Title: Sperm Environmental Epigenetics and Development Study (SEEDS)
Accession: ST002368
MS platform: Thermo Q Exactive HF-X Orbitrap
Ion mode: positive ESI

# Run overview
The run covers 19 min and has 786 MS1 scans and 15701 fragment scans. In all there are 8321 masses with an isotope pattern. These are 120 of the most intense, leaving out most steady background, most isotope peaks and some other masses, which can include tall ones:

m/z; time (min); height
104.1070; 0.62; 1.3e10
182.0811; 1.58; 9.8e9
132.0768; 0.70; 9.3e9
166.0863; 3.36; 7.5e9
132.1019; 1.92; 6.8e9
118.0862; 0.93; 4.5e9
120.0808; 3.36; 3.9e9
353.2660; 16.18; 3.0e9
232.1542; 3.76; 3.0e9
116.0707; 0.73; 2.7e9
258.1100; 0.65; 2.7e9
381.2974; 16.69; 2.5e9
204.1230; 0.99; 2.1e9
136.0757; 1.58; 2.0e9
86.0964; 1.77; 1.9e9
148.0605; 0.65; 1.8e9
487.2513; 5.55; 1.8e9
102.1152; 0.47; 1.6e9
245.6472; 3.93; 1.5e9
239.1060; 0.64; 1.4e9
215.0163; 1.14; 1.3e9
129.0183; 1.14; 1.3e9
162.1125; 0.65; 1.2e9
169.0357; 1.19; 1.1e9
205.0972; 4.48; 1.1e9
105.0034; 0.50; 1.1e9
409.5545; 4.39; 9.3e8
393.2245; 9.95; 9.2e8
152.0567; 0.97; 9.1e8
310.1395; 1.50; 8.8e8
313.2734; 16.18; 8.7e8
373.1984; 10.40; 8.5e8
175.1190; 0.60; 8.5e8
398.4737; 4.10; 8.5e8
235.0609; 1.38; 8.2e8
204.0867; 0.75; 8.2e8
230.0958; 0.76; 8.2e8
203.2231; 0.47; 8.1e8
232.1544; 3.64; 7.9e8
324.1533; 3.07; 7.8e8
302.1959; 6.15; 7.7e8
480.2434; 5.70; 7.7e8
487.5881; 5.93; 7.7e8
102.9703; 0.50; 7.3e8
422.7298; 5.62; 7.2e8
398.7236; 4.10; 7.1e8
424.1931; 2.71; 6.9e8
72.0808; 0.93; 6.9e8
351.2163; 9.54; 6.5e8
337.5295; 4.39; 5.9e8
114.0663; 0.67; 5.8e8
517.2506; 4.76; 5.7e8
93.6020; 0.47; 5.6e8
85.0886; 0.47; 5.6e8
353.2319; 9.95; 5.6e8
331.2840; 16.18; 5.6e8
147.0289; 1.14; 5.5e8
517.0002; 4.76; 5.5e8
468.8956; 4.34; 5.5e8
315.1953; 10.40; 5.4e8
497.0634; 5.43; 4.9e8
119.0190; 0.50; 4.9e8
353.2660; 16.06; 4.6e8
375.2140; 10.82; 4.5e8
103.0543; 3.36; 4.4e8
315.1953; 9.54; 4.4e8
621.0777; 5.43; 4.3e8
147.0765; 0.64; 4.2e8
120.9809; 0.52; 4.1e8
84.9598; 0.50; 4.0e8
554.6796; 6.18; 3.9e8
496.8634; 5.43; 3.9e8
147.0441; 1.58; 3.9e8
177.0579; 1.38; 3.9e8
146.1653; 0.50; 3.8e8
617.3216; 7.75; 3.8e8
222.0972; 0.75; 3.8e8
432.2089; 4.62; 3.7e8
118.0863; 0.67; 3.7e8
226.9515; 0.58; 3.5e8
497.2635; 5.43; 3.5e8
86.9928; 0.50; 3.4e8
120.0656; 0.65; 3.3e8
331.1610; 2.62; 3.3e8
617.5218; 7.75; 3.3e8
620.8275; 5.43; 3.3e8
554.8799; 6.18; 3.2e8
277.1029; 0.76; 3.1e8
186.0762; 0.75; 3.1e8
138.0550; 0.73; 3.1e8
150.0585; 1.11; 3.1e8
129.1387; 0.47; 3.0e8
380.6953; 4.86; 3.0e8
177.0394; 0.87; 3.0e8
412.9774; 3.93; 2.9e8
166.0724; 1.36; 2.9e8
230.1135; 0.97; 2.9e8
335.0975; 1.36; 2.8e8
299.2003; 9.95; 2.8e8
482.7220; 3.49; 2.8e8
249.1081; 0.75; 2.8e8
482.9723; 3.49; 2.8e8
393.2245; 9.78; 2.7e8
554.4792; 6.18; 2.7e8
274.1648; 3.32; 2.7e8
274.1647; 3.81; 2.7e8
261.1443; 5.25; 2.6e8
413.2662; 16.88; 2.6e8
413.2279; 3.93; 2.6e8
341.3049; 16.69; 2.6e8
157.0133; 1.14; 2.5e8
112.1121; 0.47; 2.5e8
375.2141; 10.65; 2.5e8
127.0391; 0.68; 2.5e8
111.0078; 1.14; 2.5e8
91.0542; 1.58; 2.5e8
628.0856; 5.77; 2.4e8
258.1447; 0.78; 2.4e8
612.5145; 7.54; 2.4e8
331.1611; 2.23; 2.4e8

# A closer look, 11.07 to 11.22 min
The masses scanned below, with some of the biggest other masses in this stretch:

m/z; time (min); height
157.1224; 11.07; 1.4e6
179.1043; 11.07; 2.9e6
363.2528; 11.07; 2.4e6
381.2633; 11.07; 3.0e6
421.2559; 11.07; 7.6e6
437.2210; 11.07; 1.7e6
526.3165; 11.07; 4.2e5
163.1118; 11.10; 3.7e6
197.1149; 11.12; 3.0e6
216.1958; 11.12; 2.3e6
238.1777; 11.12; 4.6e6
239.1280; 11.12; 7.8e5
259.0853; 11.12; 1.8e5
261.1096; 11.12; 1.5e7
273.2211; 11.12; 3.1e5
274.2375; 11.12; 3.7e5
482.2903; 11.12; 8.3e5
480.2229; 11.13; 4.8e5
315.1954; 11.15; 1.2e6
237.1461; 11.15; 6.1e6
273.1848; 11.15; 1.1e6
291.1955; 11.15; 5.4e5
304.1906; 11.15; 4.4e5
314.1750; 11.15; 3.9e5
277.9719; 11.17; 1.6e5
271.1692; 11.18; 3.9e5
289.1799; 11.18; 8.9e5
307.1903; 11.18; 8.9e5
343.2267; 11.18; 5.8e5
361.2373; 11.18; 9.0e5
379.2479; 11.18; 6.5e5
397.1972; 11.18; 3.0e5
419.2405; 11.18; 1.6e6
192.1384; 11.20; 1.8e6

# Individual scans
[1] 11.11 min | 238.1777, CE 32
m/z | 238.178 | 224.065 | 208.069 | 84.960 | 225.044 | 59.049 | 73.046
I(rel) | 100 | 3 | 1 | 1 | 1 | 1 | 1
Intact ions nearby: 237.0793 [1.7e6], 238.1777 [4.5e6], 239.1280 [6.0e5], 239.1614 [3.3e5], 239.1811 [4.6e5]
The ion is C12H25NNaO2+. Another ion of the same compound would help confirm this.

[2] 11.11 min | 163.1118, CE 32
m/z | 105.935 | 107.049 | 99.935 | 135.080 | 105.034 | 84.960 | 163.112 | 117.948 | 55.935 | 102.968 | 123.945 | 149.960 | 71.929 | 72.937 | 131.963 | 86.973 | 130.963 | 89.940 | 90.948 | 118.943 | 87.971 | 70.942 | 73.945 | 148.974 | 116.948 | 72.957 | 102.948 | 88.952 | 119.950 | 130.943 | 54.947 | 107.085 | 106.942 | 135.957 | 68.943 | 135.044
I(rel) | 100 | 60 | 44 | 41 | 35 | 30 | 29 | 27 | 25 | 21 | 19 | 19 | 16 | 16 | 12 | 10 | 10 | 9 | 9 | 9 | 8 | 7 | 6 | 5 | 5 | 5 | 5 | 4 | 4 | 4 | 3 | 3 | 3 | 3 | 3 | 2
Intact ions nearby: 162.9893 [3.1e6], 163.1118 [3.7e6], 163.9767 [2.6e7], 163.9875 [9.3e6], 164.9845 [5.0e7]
Likely inorganic or metal-containing ion. The spectrum may be mixed.

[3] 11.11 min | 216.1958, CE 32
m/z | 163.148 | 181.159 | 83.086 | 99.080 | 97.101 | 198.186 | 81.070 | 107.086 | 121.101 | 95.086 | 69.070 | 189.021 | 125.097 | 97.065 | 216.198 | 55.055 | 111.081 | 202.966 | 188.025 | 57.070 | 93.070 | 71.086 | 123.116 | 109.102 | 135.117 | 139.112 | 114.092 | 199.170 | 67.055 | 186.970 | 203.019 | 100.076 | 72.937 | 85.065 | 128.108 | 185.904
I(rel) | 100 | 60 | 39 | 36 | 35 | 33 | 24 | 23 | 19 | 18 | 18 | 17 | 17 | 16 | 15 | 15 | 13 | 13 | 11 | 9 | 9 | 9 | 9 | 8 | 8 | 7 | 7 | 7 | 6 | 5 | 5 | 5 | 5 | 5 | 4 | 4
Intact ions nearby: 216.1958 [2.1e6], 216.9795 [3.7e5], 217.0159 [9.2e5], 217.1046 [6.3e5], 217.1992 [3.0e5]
The ion is C12H26NO2+.
Peak assignments:
m/z 216.198 precursor
m/z 199.170 C12H23O2+ (NH3 lost)
m/z 198.186 C12H24NO+ (H2O lost)
m/z 181.159 C12H21O+ (H2O + NH3 lost)
m/z 163.148 C12H19+ (2 H2O + NH3 lost)
m/z 139.112 C9H15O+
m/z 135.117 C10H15+
m/z 128.108 C7H14NO+ (C5H12O lost)
m/z 121.101 C9H13+
m/z 114.092 C6H12NO+
m/z 111.081 C7H11O+
m/z 109.102 C8H13+
m/z 107.086 C8H11+
m/z 100.076 C5H10NO+
m/z 99.080 C6H11O+
m/z 97.101 C7H13+
m/z 97.065 C6H9O+
m/z 95.086 C7H11+
m/z 93.070 C7H9+
m/z 85.065 C5H9O+
m/z 83.086 C6H11+
m/z 81.070 C6H9+
m/z 71.086 C5H11+
m/z 69.070 C5H9+
m/z 67.055 C5H7+
m/z 57.070 C4H9+
m/z 55.055 C4H7+

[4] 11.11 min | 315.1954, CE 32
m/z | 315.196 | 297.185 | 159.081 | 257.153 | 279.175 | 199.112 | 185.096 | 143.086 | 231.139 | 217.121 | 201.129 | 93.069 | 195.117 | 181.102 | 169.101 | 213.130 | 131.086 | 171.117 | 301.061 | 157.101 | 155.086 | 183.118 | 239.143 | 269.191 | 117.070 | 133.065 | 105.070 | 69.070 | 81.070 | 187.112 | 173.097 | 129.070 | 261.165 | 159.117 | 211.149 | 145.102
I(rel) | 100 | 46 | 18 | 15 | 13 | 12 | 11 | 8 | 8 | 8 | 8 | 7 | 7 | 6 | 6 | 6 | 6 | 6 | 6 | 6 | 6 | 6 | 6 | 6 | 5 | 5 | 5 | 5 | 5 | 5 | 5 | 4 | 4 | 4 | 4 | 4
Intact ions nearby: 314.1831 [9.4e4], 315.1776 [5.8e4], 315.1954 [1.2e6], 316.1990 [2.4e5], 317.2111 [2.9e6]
The ion is C20H27O3+.
Peak assignments:
m/z 315.196 precursor
m/z 297.185 C20H25O2+ (H2O lost)
m/z 279.175 C20H23O+ (2 H2O lost)
m/z 269.191 C19H25O+ (CH2O2 lost)
m/z 261.165 C20H21+ (3 H2O lost)
m/z 257.153 C17H21O2+ (C3H6O lost)
m/z 239.143 C17H19O+ (C3H8O2 lost)
m/z 231.139 C15H19O2+ (C5H8O lost)
m/z 211.149 C16H19+
m/z 199.112 C14H15O+
m/z 195.117 C15H15+
m/z 187.112 C13H15O+
m/z 185.096 C13H13O+
m/z 183.118 C14H15+
m/z 181.102 C14H13+
m/z 173.097 C12H13O+
m/z 171.117 C13H15+
m/z 169.101 C13H13+
m/z 159.117 C12H15+
m/z 159.081 C11H11O+
m/z 157.101 C12H13+
m/z 155.086 C12H11+
m/z 145.102 C11H13+
m/z 143.086 C11H11+
m/z 133.065 C9H9O+
m/z 131.086 C10H11+
m/z 129.070 C10H9+
m/z 117.070 C9H9+
m/z 105.070 C8H9+
m/z 93.069 C7H9+
m/z 81.070 C6H9+
m/z 69.070 C5H9+

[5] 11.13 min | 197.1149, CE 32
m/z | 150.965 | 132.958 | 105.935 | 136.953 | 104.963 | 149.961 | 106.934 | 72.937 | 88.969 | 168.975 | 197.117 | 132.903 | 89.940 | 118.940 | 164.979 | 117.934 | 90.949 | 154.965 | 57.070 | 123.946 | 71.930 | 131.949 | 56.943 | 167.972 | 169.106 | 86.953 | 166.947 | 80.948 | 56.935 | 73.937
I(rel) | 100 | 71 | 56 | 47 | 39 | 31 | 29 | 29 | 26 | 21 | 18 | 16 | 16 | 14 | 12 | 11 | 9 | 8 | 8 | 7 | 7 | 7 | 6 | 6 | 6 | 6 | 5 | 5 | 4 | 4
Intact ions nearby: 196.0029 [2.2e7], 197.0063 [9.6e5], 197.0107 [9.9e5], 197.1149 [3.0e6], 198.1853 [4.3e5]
Likely inorganic or metal-containing ion. The spectrum may be mixed.

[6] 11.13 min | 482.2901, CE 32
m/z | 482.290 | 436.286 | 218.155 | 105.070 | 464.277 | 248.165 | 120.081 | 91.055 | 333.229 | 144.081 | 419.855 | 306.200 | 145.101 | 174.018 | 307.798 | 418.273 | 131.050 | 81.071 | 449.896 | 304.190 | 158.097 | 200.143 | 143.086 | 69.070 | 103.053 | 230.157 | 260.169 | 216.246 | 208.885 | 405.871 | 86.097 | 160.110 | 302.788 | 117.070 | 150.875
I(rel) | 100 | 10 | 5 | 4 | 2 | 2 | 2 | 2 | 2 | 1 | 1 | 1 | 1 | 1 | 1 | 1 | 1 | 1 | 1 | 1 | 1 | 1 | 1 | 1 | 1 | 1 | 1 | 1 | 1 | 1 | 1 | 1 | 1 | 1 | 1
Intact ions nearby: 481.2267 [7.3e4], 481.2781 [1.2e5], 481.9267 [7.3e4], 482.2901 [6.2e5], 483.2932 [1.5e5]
The ion is C29H40NO5+.
Peak assignments:
m/z 482.290 precursor
m/z 436.286 C28H38NO3+ (CH2O2 lost)
m/z 418.273 C28H36NO2+ (CH2O2 + H2O lost)
m/z 304.190 C18H26NO3+
m/z 248.165 C15H22NO2+
m/z 218.155 C14H20NO+
m/z 200.143 C14H18N+
m/z 158.097 C11H12N+
m/z 145.101 C11H13+
m/z 144.081 C10H10N+
m/z 143.086 C11H11+
m/z 131.050 C9H7O+
m/z 120.081 C8H10N+
m/z 117.070 C9H9+
m/z 105.070 C8H9+
m/z 103.053 C8H7+
m/z 91.055 C7H7+
m/z 86.097 C5H12N+
m/z 81.071 C6H9+
m/z 69.070 C5H9+

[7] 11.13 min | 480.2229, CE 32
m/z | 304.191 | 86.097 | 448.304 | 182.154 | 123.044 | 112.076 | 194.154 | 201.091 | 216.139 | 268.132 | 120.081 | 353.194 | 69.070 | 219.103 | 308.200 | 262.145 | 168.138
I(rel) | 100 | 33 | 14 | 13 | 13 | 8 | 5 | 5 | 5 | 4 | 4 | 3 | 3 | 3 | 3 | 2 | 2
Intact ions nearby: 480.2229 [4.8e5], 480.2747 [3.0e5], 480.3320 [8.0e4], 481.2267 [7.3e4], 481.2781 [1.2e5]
C24H34NO9+; most likely C24H33NO9 as [M+H]+. No structure assigned.
Peak assignments:
m/z 304.191 C18H26NO3+
m/z 216.139 C14H18NO+
m/z 201.091 C13H13O2+
m/z 194.154 C12H20NO+
m/z 182.154 C11H20NO+
m/z 123.044 C7H7O2+
m/z 120.081 C8H10N+
m/z 112.076 C6H10NO+
m/z 86.097 C5H12N+

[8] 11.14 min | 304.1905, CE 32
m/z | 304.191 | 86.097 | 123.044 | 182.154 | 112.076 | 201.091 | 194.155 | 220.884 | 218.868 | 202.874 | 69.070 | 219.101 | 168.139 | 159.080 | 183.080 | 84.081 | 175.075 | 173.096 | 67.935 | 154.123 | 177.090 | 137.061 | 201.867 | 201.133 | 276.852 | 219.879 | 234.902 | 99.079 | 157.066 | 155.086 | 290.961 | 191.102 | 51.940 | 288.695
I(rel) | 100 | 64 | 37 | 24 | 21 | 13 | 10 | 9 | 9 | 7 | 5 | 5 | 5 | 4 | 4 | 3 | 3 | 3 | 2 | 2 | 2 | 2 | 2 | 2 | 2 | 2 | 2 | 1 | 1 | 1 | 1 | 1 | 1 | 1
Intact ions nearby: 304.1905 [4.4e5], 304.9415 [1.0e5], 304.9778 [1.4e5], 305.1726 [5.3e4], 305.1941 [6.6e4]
The ion is C18H26NO3+.
Peak assignments:
m/z 304.191 precursor
m/z 219.101 C13H15O3+ (C5H11N lost)
m/z 201.091 C13H13O2+
m/z 182.154 C11H20NO+
m/z 175.075 C11H11O2+
m/z 173.096 C12H13O+
m/z 168.139 C10H18NO+
m/z 159.080 C11H11O+
m/z 123.044 C7H7O2+
m/z 112.076 C6H10NO+
m/z 86.097 C5H12N+
m/z 84.081 C5H10N+
m/z 69.070 C5H9+

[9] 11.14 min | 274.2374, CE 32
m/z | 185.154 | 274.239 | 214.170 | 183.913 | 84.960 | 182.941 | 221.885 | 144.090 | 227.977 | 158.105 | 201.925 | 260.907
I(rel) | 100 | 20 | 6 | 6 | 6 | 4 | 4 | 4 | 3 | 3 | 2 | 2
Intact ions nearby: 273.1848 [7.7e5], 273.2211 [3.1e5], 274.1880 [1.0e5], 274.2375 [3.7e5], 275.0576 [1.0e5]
C15H32NO3+; most likely C15H32NO3 as [M]+. No structure assigned.
Structure candidates for C15H32NO3 [M]+, most likely first:
CCCCCCCCC(=O)OCC[N+](C)(C)CCO (in silico) (0.14)
other (0.86)
Peak assignments:
m/z 274.239 precursor
m/z 185.154 C11H21O2+ (C4H11NO lost)

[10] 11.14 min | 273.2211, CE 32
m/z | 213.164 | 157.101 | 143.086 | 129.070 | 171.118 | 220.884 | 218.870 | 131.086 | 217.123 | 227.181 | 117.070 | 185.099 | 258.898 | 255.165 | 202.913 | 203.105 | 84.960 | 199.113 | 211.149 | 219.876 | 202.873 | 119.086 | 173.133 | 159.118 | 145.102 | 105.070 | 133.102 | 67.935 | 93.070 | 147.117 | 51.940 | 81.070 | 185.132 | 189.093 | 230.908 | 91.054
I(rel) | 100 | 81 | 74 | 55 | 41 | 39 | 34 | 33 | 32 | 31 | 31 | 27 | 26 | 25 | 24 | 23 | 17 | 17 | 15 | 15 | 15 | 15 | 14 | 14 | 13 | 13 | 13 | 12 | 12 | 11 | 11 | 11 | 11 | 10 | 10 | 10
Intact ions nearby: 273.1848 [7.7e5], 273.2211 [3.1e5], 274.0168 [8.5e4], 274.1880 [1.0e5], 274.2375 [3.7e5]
The ion is C19H29O+.
Peak assignments:
m/z 213.164 C16H21+ (C3H8O lost)
m/z 211.149 C16H19+
m/z 173.133 C13H17+
m/z 171.118 C13H15+
m/z 157.101 C12H13+
m/z 147.117 C11H15+
m/z 145.102 C11H13+
m/z 143.086 C11H11+
m/z 133.102 C10H13+
m/z 131.086 C10H11+
m/z 129.070 C10H9+
m/z 119.086 C9H11+
m/z 117.070 C9H9+
m/z 105.070 C8H9+
m/z 93.070 C7H9+
m/z 91.054 C7H7+
m/z 81.070 C6H9+

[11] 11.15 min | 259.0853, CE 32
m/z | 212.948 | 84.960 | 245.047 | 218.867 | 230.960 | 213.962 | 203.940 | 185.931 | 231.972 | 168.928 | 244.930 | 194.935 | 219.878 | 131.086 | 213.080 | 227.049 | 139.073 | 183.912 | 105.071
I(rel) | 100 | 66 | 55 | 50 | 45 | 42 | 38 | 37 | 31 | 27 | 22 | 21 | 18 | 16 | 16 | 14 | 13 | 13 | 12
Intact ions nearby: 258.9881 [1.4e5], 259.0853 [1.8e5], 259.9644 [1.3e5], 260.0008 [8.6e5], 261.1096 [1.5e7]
By mass alone: 105.071 C8H9+. The spectrum may be mixed.

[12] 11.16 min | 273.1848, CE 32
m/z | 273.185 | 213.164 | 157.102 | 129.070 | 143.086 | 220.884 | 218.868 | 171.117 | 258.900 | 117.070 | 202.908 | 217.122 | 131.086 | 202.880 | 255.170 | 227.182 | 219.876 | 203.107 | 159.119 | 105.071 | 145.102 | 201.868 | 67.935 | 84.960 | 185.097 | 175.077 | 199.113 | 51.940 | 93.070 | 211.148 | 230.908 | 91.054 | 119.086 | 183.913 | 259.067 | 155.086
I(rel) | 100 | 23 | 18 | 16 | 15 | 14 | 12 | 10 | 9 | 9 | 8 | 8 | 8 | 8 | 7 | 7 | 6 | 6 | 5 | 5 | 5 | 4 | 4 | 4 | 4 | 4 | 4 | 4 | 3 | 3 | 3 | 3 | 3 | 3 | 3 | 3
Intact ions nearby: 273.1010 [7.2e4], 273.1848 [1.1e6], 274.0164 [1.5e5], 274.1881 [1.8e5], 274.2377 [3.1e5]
The ion is C18H25O2+.
Peak assignments:
m/z 273.185 precursor
m/z 217.122 C14H17O2+ (C4H8 lost)
m/z 213.164 C16H21+ (C2H4O2 lost)
m/z 211.148 C16H19+ (C2H6O2 lost)
m/z 203.107 C13H15O2+ (C5H10 lost)
m/z 171.117 C13H15+
m/z 157.102 C12H13+
m/z 155.086 C12H11+
m/z 145.102 C11H13+
m/z 143.086 C11H11+
m/z 131.086 C10H11+
m/z 129.070 C10H9+
m/z 119.086 C9H11+
m/z 117.070 C9H9+
m/z 105.071 C8H9+
m/z 93.070 C7H9+
m/z 91.054 C7H7+

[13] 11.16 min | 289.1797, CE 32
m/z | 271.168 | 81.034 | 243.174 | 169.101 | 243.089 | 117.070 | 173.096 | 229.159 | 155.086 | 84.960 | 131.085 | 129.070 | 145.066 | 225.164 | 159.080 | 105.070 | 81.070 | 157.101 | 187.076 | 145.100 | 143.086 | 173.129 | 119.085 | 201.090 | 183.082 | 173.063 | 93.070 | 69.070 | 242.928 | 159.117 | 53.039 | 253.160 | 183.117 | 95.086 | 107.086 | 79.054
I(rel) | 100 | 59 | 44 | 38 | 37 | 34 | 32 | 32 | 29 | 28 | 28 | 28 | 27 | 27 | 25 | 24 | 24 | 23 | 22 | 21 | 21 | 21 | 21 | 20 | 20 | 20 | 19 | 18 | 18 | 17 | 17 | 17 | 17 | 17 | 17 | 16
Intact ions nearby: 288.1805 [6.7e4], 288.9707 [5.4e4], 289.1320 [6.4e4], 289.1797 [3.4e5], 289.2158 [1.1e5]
Neutral losses: 2 H2O to 253.160, CH2O2 to 243.174, C2H4O2 to 229.159, CH2O2 + H2O to 225.164. By mass alone: 169.101 C13H13+, 159.117 C12H15+, 143.086 C11H11+, 131.085 C10H11+, 129.070 C10H9+, 119.085 C9H11+, 117.070 C9H9+, 107.086 C8H11+, 105.070 C8H9+, 95.086 C7H11+, 93.070 C7H9+, 81.070 C6H9+, 81.034 C5H5O+, 79.054 C6H7+, 69.070 C5H9+, 53.039 C4H5+.

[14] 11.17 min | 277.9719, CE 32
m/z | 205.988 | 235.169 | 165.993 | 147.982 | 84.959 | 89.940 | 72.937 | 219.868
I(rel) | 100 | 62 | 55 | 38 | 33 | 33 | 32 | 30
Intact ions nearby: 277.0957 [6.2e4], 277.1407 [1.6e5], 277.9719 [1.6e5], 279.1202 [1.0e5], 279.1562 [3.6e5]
Likely inorganic or metal-containing ion.

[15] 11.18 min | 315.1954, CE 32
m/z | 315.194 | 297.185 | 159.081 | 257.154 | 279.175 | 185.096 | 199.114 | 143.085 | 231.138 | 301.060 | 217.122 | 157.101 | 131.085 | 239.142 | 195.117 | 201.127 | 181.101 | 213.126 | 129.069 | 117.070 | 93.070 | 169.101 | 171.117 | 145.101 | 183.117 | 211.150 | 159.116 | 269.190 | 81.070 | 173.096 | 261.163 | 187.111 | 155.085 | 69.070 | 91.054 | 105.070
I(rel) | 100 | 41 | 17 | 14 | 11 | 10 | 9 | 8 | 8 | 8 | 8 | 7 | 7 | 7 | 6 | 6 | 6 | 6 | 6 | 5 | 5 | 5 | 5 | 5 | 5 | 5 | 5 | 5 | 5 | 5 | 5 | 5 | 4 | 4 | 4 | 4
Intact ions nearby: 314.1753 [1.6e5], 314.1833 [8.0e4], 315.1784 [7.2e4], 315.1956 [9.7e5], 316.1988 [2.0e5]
The ion is C20H27O3+.
Peak assignments:
m/z 315.194 precursor
m/z 297.185 C20H25O2+ (H2O lost)
m/z 279.175 C20H23O+ (2 H2O lost)
m/z 269.190 C19H25O+ (CH2O2 lost)
m/z 257.154 C17H21O2+ (C3H6O lost)
m/z 231.138 C15H19O2+ (C5H8O lost)
m/z 217.122 C14H17O2+ (C6H10O lost)
m/z 201.127 C14H17O+
m/z 195.117 C15H15+
m/z 187.111 C13H15O+
m/z 185.096 C13H13O+
m/z 183.117 C14H15+
m/z 181.101 C14H13+
m/z 173.096 C12H13O+
m/z 171.117 C13H15+
m/z 169.101 C13H13+
m/z 159.116 C12H15+
m/z 159.081 C11H11O+
m/z 157.101 C12H13+
m/z 155.085 C12H11+
m/z 145.101 C11H13+
m/z 143.085 C11H11+
m/z 131.085 C10H11+
m/z 129.069 C10H9+
m/z 117.070 C9H9+
m/z 105.070 C8H9+
m/z 93.070 C7H9+
m/z 91.054 C7H7+
m/z 81.070 C6H9+
m/z 69.070 C5H9+

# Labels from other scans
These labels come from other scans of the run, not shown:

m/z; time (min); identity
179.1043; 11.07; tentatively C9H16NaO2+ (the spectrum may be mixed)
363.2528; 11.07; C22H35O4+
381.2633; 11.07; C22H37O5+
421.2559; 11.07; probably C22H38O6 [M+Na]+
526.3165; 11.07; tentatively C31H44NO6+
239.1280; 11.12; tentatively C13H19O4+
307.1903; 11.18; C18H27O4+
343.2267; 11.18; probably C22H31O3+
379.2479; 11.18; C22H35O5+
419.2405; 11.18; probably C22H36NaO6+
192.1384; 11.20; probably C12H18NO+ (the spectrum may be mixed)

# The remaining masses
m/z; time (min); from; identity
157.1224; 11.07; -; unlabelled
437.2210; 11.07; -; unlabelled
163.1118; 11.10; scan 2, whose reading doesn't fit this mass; unlabelled
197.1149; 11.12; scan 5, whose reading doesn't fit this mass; unlabelled
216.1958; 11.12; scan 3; C12H26NO2+
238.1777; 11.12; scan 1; probably C12H25NNaO2+
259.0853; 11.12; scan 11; unlabelled
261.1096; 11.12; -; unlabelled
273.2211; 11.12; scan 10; C19H29O+
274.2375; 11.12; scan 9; probably C15H32NO3 [M]+
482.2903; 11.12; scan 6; C29H40NO5+
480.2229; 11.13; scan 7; probably C24H33NO9 [M+H]+
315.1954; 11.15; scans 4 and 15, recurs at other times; C20H27O3+ (perhaps background, or a peak's tail)
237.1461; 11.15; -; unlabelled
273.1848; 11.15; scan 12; C18H25O2+
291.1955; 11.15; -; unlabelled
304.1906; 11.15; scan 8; C18H26NO3+
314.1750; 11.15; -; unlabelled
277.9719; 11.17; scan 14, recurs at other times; probably an inorganic or metal-containing ion (perhaps background, or a peak's tail)
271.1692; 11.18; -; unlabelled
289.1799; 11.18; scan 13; unlabelled
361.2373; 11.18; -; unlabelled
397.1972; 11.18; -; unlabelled